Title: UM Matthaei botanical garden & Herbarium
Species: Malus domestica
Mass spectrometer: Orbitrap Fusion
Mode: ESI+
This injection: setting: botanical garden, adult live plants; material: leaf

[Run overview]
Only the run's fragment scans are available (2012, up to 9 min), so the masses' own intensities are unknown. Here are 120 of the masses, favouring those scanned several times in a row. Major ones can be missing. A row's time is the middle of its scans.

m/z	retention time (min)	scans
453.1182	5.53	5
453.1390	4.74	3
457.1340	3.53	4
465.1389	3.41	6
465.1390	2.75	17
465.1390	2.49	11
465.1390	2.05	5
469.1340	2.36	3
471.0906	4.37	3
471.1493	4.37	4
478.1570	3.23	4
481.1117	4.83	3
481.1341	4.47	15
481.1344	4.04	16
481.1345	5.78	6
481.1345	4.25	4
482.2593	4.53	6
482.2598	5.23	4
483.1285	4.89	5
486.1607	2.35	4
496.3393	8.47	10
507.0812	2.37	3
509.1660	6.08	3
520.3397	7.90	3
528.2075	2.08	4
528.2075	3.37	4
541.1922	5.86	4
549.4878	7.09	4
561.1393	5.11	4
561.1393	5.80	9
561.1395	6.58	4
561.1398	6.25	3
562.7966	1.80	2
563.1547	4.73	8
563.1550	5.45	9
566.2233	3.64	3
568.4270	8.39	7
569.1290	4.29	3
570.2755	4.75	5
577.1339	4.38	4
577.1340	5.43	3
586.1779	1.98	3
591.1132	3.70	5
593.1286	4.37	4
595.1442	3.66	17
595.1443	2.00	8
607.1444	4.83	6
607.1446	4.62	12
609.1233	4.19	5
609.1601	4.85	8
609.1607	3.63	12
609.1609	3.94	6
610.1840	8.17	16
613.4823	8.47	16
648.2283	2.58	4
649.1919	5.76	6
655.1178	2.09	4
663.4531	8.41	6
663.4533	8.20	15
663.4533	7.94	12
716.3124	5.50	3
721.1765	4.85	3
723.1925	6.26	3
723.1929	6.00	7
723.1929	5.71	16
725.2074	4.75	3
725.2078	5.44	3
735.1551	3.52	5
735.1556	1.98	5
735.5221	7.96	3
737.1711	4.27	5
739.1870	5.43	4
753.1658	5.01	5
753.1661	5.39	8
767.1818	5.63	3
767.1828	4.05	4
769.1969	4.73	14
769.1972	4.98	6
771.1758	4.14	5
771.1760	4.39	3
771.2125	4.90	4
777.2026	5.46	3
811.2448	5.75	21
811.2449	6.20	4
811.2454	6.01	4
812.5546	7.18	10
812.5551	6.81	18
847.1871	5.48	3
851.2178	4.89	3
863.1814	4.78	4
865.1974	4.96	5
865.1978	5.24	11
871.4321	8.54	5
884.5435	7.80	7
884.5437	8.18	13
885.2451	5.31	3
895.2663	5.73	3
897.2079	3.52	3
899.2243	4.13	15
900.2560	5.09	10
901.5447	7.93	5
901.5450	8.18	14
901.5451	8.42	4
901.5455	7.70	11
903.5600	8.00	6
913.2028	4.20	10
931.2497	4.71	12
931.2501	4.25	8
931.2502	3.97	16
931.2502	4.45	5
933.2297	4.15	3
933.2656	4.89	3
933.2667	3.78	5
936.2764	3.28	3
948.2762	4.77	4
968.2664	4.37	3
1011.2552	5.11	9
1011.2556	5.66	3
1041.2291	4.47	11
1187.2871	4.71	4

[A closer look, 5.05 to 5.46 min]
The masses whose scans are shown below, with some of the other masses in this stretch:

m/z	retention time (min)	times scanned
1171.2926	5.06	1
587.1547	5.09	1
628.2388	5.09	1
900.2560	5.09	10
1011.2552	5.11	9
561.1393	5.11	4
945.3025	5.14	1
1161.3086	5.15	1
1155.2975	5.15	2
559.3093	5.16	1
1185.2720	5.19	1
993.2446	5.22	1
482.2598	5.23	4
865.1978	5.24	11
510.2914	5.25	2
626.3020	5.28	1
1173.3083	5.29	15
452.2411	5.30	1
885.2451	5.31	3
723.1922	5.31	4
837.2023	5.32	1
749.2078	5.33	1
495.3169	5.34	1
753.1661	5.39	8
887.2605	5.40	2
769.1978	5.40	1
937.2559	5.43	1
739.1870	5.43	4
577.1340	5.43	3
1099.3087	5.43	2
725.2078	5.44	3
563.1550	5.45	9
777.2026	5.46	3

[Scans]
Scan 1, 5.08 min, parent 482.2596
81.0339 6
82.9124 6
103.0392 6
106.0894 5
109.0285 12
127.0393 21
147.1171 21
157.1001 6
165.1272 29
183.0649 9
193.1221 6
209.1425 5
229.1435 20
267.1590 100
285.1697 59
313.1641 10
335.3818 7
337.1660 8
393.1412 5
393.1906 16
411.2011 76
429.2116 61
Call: Likely formula C21H36O11 ([M+NH4]+, ion C21H40NO11+). This scan alone may not settle the call. Estimated probability 0.85.
Fragment ions: 429.2116 C21H33O9+ | 411.2011 C21H31O8+ | 393.1906 C21H29O7+ | 337.1660 C18H25O6+ | 285.1697 C15H25O5+ | 229.1435 C12H21O4+ | 193.1221 C12H17O2+ | 183.0649 C9H11O4+ | 165.1272 C11H17O+ | 147.1171 C11H15+ | 127.0393 C6H7O3+ | 109.0285 C6H5O2+ | 103.0392 C4H7O3+ | 81.0339 C5H5O+

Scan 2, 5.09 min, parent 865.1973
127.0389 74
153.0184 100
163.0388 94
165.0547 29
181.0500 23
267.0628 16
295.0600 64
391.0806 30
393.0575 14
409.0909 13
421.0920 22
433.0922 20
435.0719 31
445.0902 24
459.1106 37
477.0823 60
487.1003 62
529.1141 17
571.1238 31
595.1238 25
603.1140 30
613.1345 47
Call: Likely formula C45H36O18 ([M+H]+, ion C45H37O18+). Estimated probability 0.84. Likely class: Flavonoids.
Fragment ions: 613.1345 C33H25O12+ | 603.1140 C31H23O13+ | 595.1238 C33H23O11+ | 571.1238 C31H23O11+ | 529.1141 C29H21O10+ | 477.0823 C25H17O10+ | 445.0902 C25H17O8+ | 435.0719 C23H15O9+ | 433.0922 C24H17O8+ | 421.0920 C23H17O8+ | 409.0909 C22H17O8+ | 391.0806 C22H15O7+ | 295.0600 C17H11O5+ | 181.0500 C9H9O4+ | 165.0547 C9H9O3+ | 163.0388 C9H7O3+ | 153.0184 C7H5O4+ | 127.0389 C6H7O3+

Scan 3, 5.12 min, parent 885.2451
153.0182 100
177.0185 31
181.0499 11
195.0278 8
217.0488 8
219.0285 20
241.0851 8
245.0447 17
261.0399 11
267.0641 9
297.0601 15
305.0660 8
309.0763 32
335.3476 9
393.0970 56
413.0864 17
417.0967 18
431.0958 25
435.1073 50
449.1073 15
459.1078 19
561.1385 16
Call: Likely formula C42H44O21 ([M+H]+, ion C42H45O21+). This scan alone may not settle the call. Estimated probability 0.77.
Fragment ions: 561.1385 C30H25O11+ | 459.1078 C26H19O8+ | 449.1073 C21H21O11+ | 435.1073 C24H19O8+ | 431.0958 C21H19O10+ | 417.0967 C24H17O7+ | 413.0864 C21H17O9+ | 393.0970 C22H17O7+ | 309.0763 C18H13O5+ | 305.0660 C15H13O7+ | 297.0601 C13H13O8+ | 261.0399 C13H9O6+ | 245.0447 C13H9O5+ | 241.0851 C15H13O3+ | 219.0285 C11H7O5+ | 217.0488 C12H9O4+ | 181.0499 C9H9O4+ | 177.0185 C9H5O4+ | 153.0182 C7H5O4+

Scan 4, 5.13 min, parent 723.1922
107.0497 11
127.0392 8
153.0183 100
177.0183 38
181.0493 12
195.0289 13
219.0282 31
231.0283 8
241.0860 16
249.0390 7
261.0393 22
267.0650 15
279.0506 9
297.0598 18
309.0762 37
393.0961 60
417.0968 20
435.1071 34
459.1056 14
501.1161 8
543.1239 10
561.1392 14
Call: Tentative composition C36H35O16+. Estimated probability 0.61.
Fragment ions: 561.1392 C30H25O11+ | 501.1161 C28H21O9+ | 459.1056 C26H19O8+ | 435.1071 C24H19O8+ | 417.0968 C24H17O7+ | 393.0961 C22H17O7+ | 309.0762 C18H13O5+ | 297.0598 C13H13O8+ | 279.0506 C13H11O7+ | 267.0650 C16H11O4+ | 261.0393 C13H9O6+ | 249.0390 C12H9O6+ | 241.0860 C15H13O3+ | 231.0283 C12H7O5+ | 219.0282 C11H7O5+ | 195.0289 C9H7O5+ | 181.0493 C9H9O4+ | 177.0183 C9H5O4+ | 153.0183 C7H5O4+ | 127.0392 C6H7O3+ | 107.0497 C7H7O+

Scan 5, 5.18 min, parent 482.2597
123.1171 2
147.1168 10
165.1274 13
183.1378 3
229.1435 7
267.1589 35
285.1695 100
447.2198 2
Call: Likely formula C21H36O11 ([M+NH4]+, ion C21H40NO11+). Estimated probability 0.93.
Fragment ions: 285.1695 C15H25O5+ | 229.1435 C12H21O4+ | 165.1274 C11H17O+ | 147.1168 C11H15+

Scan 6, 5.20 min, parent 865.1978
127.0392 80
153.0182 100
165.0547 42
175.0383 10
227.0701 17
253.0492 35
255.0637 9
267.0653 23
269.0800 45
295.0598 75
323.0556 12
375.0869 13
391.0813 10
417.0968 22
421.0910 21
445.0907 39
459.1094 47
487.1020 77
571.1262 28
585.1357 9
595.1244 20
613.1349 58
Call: Tentative composition C45H37O18+. Estimated probability 0.77.
Fragment ions: 613.1349 C33H25O12+ | 595.1244 C33H23O11+ | 571.1262 C31H23O11+ | 487.1020 C27H19O9+ | 459.1094 C26H19O8+ | 445.0907 C25H17O8+ | 421.0910 C23H17O8+ | 417.0968 C24H17O7+ | 391.0813 C22H15O7+ | 375.0869 C22H15O6+ | 323.0556 C18H11O6+ | 295.0598 C17H11O5+ | 269.0800 C16H13O4+ | 267.0653 C16H11O4+ | 253.0492 C15H9O4+ | 227.0701 C14H11O3+ | 175.0383 C10H7O3+ | 165.0547 C9H9O3+ | 153.0182 C7H5O4+ | 127.0392 C6H7O3+

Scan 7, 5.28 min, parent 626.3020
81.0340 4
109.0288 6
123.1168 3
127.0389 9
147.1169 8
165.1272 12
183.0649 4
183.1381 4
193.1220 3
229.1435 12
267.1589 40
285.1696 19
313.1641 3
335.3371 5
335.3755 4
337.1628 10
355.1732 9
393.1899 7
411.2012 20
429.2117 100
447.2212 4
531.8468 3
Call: Likely formula C27H44O15 ([M+NH4]+, ion C27H48NO15+). Estimated probability 0.94.
Fragment ions: 447.2212 C21H35O10+ | 429.2117 C21H33O9+ | 285.1696 C15H25O5+ | 267.1589 C15H23O4+ | 229.1435 C12H21O4+ | 183.1381 C11H19O2+ | 165.1272 C11H17O+ | 147.1169 C11H15+ | 127.0389 C6H7O3+ | 109.0288 C6H5O2+ | 81.0340 C5H5O+

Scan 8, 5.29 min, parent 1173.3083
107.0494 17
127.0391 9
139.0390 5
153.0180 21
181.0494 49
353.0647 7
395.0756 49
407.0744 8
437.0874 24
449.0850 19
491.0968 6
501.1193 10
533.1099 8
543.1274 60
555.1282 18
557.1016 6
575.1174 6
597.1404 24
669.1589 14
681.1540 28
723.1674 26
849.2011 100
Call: Tentative composition C57H57O27+. Estimated probability 0.79.
Fragment ions: 849.2011 C45H37O17+ | 723.1674 C21H39O27+ | 501.1193 C28H21O9+ | 491.0968 C26H19O10+ | 449.0850 C24H17O9+ | 437.0874 C23H17O9+ | 395.0756 C21H15O8+ | 353.0647 C19H13O7+ | 181.0494 C9H9O4+ | 153.0180 C7H5O4+ | 139.0390 C7H7O3+ | 127.0391 C6H7O3+ | 107.0494 C7H7O+

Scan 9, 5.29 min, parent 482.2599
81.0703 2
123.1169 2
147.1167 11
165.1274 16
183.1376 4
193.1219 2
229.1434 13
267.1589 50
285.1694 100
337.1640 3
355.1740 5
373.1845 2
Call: Likely formula C21H36O11 ([M+NH4]+, ion C21H40NO11+). Estimated probability 0.93.
Fragment ions: 355.1740 C18H27O7+ | 285.1694 C15H25O5+ | 229.1434 C12H21O4+ | 183.1376 C11H19O2+ | 165.1274 C11H17O+ | 147.1167 C11H15+

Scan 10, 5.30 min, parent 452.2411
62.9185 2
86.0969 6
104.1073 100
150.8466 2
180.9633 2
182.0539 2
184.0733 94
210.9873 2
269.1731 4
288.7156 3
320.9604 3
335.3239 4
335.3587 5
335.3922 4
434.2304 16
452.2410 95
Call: Likely formula C20H38NO8P ([M+H]+, ion C20H39NO8P+). Estimated probability 0.81. Likely class: Glycerophospholipids.
Fragment ions: 452.2410 C20H39NO8P+ precursor | 434.2304 C20H37NO7P+ | 184.0733 C5H15NO4P+ | 104.1073 C5H14NO+ | 86.0969 C5H12N+

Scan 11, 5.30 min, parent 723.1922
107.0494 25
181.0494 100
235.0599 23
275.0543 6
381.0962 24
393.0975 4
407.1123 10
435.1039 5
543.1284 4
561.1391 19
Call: Tentative composition C36H35O16+. Estimated probability 0.53.
Fragment ions: 561.1391 C30H25O11+ | 407.1123 C23H19O7+ | 381.0962 C21H17O7+ | 275.0543 C14H11O6+ | 235.0599 C12H11O5+ | 181.0494 C9H9O4+ | 107.0494 C7H7O+

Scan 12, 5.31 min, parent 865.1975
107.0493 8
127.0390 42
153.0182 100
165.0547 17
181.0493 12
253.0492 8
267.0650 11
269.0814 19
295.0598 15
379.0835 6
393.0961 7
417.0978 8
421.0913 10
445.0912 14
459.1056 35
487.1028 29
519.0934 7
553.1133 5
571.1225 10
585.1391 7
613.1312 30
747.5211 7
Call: Tentative composition C45H37O18+. Estimated probability 0.77.
Fragment ions: 585.1391 C32H25O11+ | 571.1225 C31H23O11+ | 553.1133 C31H21O10+ | 519.0934 C27H19O11+ | 487.1028 C27H19O9+ | 445.0912 C25H17O8+ | 421.0913 C23H17O8+ | 417.0978 C24H17O7+ | 393.0961 C22H17O7+ | 379.0835 C21H15O7+ | 295.0598 C17H11O5+ | 269.0814 C16H13O4+ | 267.0650 C16H11O4+ | 253.0492 C15H9O4+ | 181.0493 C9H9O4+ | 165.0547 C9H9O3+ | 153.0182 C7H5O4+ | 127.0390 C6H7O3+ | 107.0493 C7H7O+

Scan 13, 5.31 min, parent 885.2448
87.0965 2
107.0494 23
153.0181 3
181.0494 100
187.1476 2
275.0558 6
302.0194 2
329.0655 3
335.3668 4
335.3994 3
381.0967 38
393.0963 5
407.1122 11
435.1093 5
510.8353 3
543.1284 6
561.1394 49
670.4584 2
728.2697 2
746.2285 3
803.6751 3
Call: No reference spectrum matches. No confident formula. Neutral losses: C12H20O10 to 561.1394. Small ions: 107.0494 C7H7O+.

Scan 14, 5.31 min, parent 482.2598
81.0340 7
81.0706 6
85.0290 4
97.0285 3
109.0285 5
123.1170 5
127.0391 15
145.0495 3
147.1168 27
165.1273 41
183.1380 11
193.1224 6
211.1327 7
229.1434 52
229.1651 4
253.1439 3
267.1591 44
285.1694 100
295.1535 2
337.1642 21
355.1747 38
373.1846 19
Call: Tentative composition C21H40NO11+. Estimated probability 0.51.
Fragment ions: 373.1846 C18H29O8+ | 355.1747 C18H27O7+ | 337.1642 C18H25O6+ | 285.1694 C15H25O5+ | 229.1434 C12H21O4+ | 211.1327 C12H19O3+ | 193.1224 C12H17O2+ | 183.1380 C11H19O2+ | 165.1273 C11H17O+ | 147.1168 C11H15+ | 127.0391 C6H7O3+ | 123.1170 C9H15+ | 109.0285 C6H5O2+ | 85.0290 C4H5O2+ | 81.0706 C6H9+ | 81.0340 C5H5O+

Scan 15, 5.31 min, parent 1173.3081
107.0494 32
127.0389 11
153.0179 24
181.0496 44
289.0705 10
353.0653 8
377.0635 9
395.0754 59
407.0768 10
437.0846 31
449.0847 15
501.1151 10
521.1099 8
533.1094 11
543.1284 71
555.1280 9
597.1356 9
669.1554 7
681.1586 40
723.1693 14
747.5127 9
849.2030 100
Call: Tentative composition C57H57O27+. Estimated probability 0.79.
Fragment ions: 849.2030 C45H37O17+ | 669.1554 C18H37O26+ | 407.0768 C22H15O8+ | 395.0754 C21H15O8+ | 353.0653 C19H13O7+ | 289.0705 C15H13O6+ | 181.0496 C9H9O4+ | 153.0179 C7H5O4+ | 127.0389 C6H7O3+ | 107.0494 C7H7O+

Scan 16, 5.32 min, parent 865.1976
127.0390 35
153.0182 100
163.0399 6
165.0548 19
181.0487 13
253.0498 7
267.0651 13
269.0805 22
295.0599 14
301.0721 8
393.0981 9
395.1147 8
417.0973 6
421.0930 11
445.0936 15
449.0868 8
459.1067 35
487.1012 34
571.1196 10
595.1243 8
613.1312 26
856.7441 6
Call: Tentative composition C45H37O18+. Estimated probability 0.77.
Fragment ions: 595.1243 C33H23O11+ | 487.1012 C27H19O9+ | 459.1067 C26H19O8+ | 449.0868 C24H17O9+ | 445.0936 C25H17O8+ | 421.0930 C23H17O8+ | 417.0973 C24H17O7+ | 395.1147 C22H19O7+ | 393.0981 C22H17O7+ | 301.0721 C16H13O6+ | 295.0599 C17H11O5+ | 269.0805 C16H13O4+ | 267.0651 C16H11O4+ | 253.0498 C15H9O4+ | 165.0548 C9H9O3+ | 163.0399 C9H7O3+ | 153.0182 C7H5O4+ | 127.0390 C6H7O3+

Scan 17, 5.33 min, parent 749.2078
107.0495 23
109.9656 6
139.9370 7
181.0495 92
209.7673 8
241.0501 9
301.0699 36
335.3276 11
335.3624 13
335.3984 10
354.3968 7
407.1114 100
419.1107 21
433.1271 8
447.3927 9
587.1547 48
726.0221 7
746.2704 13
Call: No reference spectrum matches. Tentative formulas, best first: C38H37O16+, score 0.61. The first would be C38H36O16 as [M+H]+. If C38H37O16+: assigned ions: 587.1547 C32H27O11+, 433.1271 C25H21O7+, 407.1114 C23H19O7+, 301.0699 C16H13O6+, 241.0501 C14H9O4+, 181.0495 C9H9O4+, 107.0495 C7H7O+. Neutral losses: C6H10O5 to 587.1547.

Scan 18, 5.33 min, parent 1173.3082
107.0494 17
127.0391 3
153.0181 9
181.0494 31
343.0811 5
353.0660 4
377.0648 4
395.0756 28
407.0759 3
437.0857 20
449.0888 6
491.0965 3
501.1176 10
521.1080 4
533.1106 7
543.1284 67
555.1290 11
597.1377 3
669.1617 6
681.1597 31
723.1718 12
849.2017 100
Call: Tentative composition C57H57O27+. Estimated probability 0.79.
Fragment ions: 849.2017 C45H37O17+ | 669.1617 C36H29O13+ | 501.1176 C28H21O9+ | 449.0888 C24H17O9+ | 437.0857 C23H17O9+ | 395.0756 C21H15O8+ | 377.0648 C21H13O7+ | 343.0811 C18H15O7+ | 181.0494 C9H9O4+ | 153.0181 C7H5O4+ | 107.0494 C7H7O+

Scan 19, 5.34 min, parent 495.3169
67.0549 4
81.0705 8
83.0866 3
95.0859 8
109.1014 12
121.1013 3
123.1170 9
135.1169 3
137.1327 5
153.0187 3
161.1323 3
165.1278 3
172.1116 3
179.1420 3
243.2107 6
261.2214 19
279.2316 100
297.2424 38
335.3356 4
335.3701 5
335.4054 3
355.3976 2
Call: Tentative composition C24H47O10+. Another ion of the same compound would help confirm this. Much of the strong signal is not assigned to this ion.

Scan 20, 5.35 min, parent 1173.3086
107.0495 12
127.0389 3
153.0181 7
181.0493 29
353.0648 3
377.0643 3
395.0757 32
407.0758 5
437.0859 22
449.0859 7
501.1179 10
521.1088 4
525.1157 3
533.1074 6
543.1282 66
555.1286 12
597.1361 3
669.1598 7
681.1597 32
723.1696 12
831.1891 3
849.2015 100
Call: Tentative composition C57H57O27+. Estimated probability 0.79.
Fragment ions: 849.2015 C45H37O17+ | 501.1179 C28H21O9+ | 449.0859 C24H17O9+ | 437.0859 C23H17O9+ | 407.0758 C22H15O8+ | 395.0757 C21H15O8+ | 181.0493 C9H9O4+ | 153.0181 C7H5O4+ | 107.0495 C7H7O+

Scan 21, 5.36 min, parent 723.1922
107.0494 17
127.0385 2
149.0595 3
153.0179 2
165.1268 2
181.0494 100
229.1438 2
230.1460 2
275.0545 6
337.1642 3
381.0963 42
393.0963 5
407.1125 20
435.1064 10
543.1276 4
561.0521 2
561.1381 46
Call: Tentative composition C36H35O16+. Estimated probability 0.53.
Fragment ions: 561.1381 C30H25O11+ | 543.1276 C30H23O10+ | 435.1064 C24H19O8+ | 407.1125 C23H19O7+ | 393.0963 C22H17O7+ | 381.0963 C21H17O7+ | 275.0545 C14H11O6+ | 181.0494 C9H9O4+ | 107.0494 C7H7O+

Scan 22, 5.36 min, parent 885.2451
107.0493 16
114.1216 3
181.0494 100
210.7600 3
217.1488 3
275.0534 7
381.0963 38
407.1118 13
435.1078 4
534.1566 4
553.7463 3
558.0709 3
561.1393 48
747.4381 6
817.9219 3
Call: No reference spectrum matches. No confident formula. Neutral losses: C12H20O10 to 561.1393. Small ions: 107.0493 C7H7O+.

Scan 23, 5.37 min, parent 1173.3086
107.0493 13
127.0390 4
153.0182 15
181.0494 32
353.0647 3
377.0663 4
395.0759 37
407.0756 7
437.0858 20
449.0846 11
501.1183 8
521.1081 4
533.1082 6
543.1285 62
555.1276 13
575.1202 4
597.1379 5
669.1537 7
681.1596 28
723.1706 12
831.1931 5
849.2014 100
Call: Tentative composition C57H57O27+. Estimated probability 0.79.
Fragment ions: 849.2014 C45H37O17+ | 831.1931 C45H35O16+ | 669.1537 C25H33O21+ | 501.1183 C28H21O9+ | 437.0858 C23H17O9+ | 407.0756 C22H15O8+ | 395.0759 C21H15O8+ | 377.0663 C21H13O7+ | 181.0494 C9H9O4+ | 153.0182 C7H5O4+ | 127.0390 C6H7O3+ | 107.0493 C7H7O+

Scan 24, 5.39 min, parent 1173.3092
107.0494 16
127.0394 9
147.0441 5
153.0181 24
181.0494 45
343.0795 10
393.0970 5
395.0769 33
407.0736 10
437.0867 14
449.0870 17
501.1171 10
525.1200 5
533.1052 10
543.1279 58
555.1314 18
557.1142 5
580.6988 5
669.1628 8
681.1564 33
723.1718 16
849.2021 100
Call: Tentative composition C57H57O27+. Estimated probability 0.79.
Fragment ions: 849.2021 C45H37O17+ | 681.1564 C19H37O26+ | 669.1628 C36H29O13+ | 501.1171 C28H21O9+ | 449.0870 C24H17O9+ | 437.0867 C23H17O9+ | 395.0769 C21H15O8+ | 393.0970 C22H17O7+ | 181.0494 C9H9O4+ | 153.0181 C7H5O4+ | 147.0441 C9H7O2+ | 127.0394 C6H7O3+ | 107.0494 C7H7O+

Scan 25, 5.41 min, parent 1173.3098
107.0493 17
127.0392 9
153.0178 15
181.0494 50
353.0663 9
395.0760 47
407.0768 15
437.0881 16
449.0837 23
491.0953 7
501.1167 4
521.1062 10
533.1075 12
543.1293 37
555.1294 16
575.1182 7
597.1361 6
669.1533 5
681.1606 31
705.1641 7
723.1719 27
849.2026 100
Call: Tentative composition C57H57O27+. Estimated probability 0.79.
Fragment ions: 849.2026 C45H37O17+ | 669.1533 C25H33O21+ | 501.1167 C28H21O9+ | 491.0953 C26H19O10+ | 437.0881 C23H17O9+ | 407.0768 C22H15O8+ | 395.0760 C21H15O8+ | 353.0663 C19H13O7+ | 181.0494 C9H9O4+ | 153.0178 C7H5O4+ | 127.0392 C6H7O3+ | 107.0493 C7H7O+

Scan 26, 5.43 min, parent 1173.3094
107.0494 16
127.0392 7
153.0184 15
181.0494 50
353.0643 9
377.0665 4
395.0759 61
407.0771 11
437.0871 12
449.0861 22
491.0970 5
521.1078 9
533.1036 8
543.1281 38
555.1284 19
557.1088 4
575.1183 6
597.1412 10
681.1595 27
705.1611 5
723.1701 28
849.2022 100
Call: Tentative composition C57H57O27+. Estimated probability 0.79.
Fragment ions: 849.2022 C45H37O17+ | 491.0970 C26H19O10+ | 449.0861 C24H17O9+ | 437.0871 C23H17O9+ | 407.0771 C22H15O8+ | 395.0759 C21H15O8+ | 377.0665 C21H13O7+ | 353.0643 C19H13O7+ | 181.0494 C9H9O4+ | 153.0184 C7H5O4+ | 127.0392 C6H7O3+ | 107.0494 C7H7O+

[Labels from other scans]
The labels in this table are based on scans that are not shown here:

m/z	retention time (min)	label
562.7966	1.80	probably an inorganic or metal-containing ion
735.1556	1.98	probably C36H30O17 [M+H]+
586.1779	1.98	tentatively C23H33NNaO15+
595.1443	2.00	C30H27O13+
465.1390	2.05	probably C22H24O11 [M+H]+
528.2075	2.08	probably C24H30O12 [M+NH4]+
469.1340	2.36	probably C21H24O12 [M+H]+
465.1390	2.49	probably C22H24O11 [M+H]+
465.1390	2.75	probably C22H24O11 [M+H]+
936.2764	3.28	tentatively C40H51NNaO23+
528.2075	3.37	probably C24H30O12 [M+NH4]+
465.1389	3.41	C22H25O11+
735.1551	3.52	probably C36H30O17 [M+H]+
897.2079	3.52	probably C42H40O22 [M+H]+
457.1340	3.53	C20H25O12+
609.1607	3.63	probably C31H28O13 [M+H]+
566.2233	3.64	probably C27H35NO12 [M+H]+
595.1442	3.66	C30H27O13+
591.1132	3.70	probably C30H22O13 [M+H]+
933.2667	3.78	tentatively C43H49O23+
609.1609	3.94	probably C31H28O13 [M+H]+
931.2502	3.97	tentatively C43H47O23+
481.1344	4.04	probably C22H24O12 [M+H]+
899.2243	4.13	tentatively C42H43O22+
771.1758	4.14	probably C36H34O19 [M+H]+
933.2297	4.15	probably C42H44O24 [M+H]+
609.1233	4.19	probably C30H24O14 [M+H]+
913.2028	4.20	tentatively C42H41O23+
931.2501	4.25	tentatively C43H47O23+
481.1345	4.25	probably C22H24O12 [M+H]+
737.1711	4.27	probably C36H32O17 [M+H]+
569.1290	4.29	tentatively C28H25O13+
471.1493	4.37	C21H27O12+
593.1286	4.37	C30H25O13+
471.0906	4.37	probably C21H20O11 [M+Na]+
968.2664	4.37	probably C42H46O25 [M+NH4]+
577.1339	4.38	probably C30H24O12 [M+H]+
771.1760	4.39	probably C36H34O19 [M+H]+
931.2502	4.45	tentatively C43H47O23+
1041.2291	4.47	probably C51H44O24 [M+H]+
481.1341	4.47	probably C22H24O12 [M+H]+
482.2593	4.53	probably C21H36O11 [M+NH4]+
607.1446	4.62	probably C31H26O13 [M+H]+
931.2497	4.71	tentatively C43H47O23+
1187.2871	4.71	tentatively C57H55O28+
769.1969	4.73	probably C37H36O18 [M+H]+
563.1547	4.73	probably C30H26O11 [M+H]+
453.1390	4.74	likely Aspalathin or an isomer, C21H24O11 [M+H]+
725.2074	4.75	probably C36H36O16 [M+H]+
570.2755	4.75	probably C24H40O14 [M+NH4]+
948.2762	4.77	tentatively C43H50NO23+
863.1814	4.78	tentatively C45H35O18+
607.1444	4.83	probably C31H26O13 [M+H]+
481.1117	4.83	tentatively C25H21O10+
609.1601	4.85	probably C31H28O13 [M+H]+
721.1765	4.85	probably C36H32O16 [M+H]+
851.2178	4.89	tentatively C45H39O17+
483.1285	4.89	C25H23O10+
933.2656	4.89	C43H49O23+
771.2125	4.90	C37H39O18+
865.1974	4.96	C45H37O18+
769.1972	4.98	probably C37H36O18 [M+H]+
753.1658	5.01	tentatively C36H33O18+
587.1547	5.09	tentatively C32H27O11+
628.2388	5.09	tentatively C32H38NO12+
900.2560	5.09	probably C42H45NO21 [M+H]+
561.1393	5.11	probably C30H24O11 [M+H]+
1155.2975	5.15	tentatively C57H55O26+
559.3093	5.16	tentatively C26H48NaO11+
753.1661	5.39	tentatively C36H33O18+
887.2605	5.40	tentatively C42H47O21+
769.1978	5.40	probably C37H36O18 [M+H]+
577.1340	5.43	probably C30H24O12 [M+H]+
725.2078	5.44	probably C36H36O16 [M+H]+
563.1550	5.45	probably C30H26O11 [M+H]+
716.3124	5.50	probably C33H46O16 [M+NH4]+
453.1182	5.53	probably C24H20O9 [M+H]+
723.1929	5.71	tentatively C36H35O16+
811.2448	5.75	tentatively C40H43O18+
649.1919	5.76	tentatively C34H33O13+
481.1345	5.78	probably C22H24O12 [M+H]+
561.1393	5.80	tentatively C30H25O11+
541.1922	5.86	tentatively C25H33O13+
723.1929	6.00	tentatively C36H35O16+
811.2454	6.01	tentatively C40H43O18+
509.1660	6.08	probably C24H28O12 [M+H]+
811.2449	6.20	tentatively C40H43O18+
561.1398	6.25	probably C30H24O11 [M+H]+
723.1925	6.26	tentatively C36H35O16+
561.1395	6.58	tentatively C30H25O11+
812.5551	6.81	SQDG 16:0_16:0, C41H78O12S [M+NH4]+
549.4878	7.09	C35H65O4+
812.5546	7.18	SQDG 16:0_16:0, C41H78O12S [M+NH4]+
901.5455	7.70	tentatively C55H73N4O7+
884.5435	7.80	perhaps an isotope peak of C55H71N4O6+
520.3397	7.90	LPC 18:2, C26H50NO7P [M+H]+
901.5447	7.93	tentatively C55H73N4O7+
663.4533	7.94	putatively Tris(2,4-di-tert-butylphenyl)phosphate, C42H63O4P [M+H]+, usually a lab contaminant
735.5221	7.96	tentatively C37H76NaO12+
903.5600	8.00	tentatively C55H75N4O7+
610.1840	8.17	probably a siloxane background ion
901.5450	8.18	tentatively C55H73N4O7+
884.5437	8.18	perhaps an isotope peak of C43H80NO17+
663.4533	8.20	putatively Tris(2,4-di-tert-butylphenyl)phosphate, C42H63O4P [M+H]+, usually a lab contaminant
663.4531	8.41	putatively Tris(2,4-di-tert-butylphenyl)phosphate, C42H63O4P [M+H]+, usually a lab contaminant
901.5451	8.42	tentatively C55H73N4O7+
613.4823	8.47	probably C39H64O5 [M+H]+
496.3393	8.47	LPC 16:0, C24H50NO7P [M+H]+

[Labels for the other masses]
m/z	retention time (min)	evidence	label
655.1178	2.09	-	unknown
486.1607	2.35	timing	probably [M+NH4]+ of the molecule that gives 469.1340 (C21H24O12)
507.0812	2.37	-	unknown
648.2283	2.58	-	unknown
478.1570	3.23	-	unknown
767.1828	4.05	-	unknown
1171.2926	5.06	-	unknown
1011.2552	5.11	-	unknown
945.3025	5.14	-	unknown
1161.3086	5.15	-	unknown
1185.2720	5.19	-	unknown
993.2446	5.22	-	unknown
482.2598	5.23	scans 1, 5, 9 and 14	probably C21H36O11 [M+NH4]+
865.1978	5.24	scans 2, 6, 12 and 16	probably C45H36O18 [M+H]+
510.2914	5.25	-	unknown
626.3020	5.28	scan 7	probably C27H44O15 [M+NH4]+
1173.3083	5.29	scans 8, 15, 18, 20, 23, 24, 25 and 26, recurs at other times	tentatively C57H57O27+ (perhaps background, or a peak's tail)
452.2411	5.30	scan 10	probably C20H38NO8P [M+H]+
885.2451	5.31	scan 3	probably C42H44O21 [M+H]+
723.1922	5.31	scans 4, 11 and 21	tentatively C36H35O16+
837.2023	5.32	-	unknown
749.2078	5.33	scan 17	unknown
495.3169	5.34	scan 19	tentatively C24H47O10+ (the spectrum may be mixed)
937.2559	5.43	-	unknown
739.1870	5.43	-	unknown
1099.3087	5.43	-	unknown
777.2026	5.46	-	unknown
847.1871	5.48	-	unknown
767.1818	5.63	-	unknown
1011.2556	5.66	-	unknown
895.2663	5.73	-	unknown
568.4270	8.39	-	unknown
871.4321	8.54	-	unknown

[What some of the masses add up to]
- At 2.36 min, 2 masses probably come from one molecule, C21H24O12: 469.1340 [M+H]+ and 486.1607 [M+NH4]+.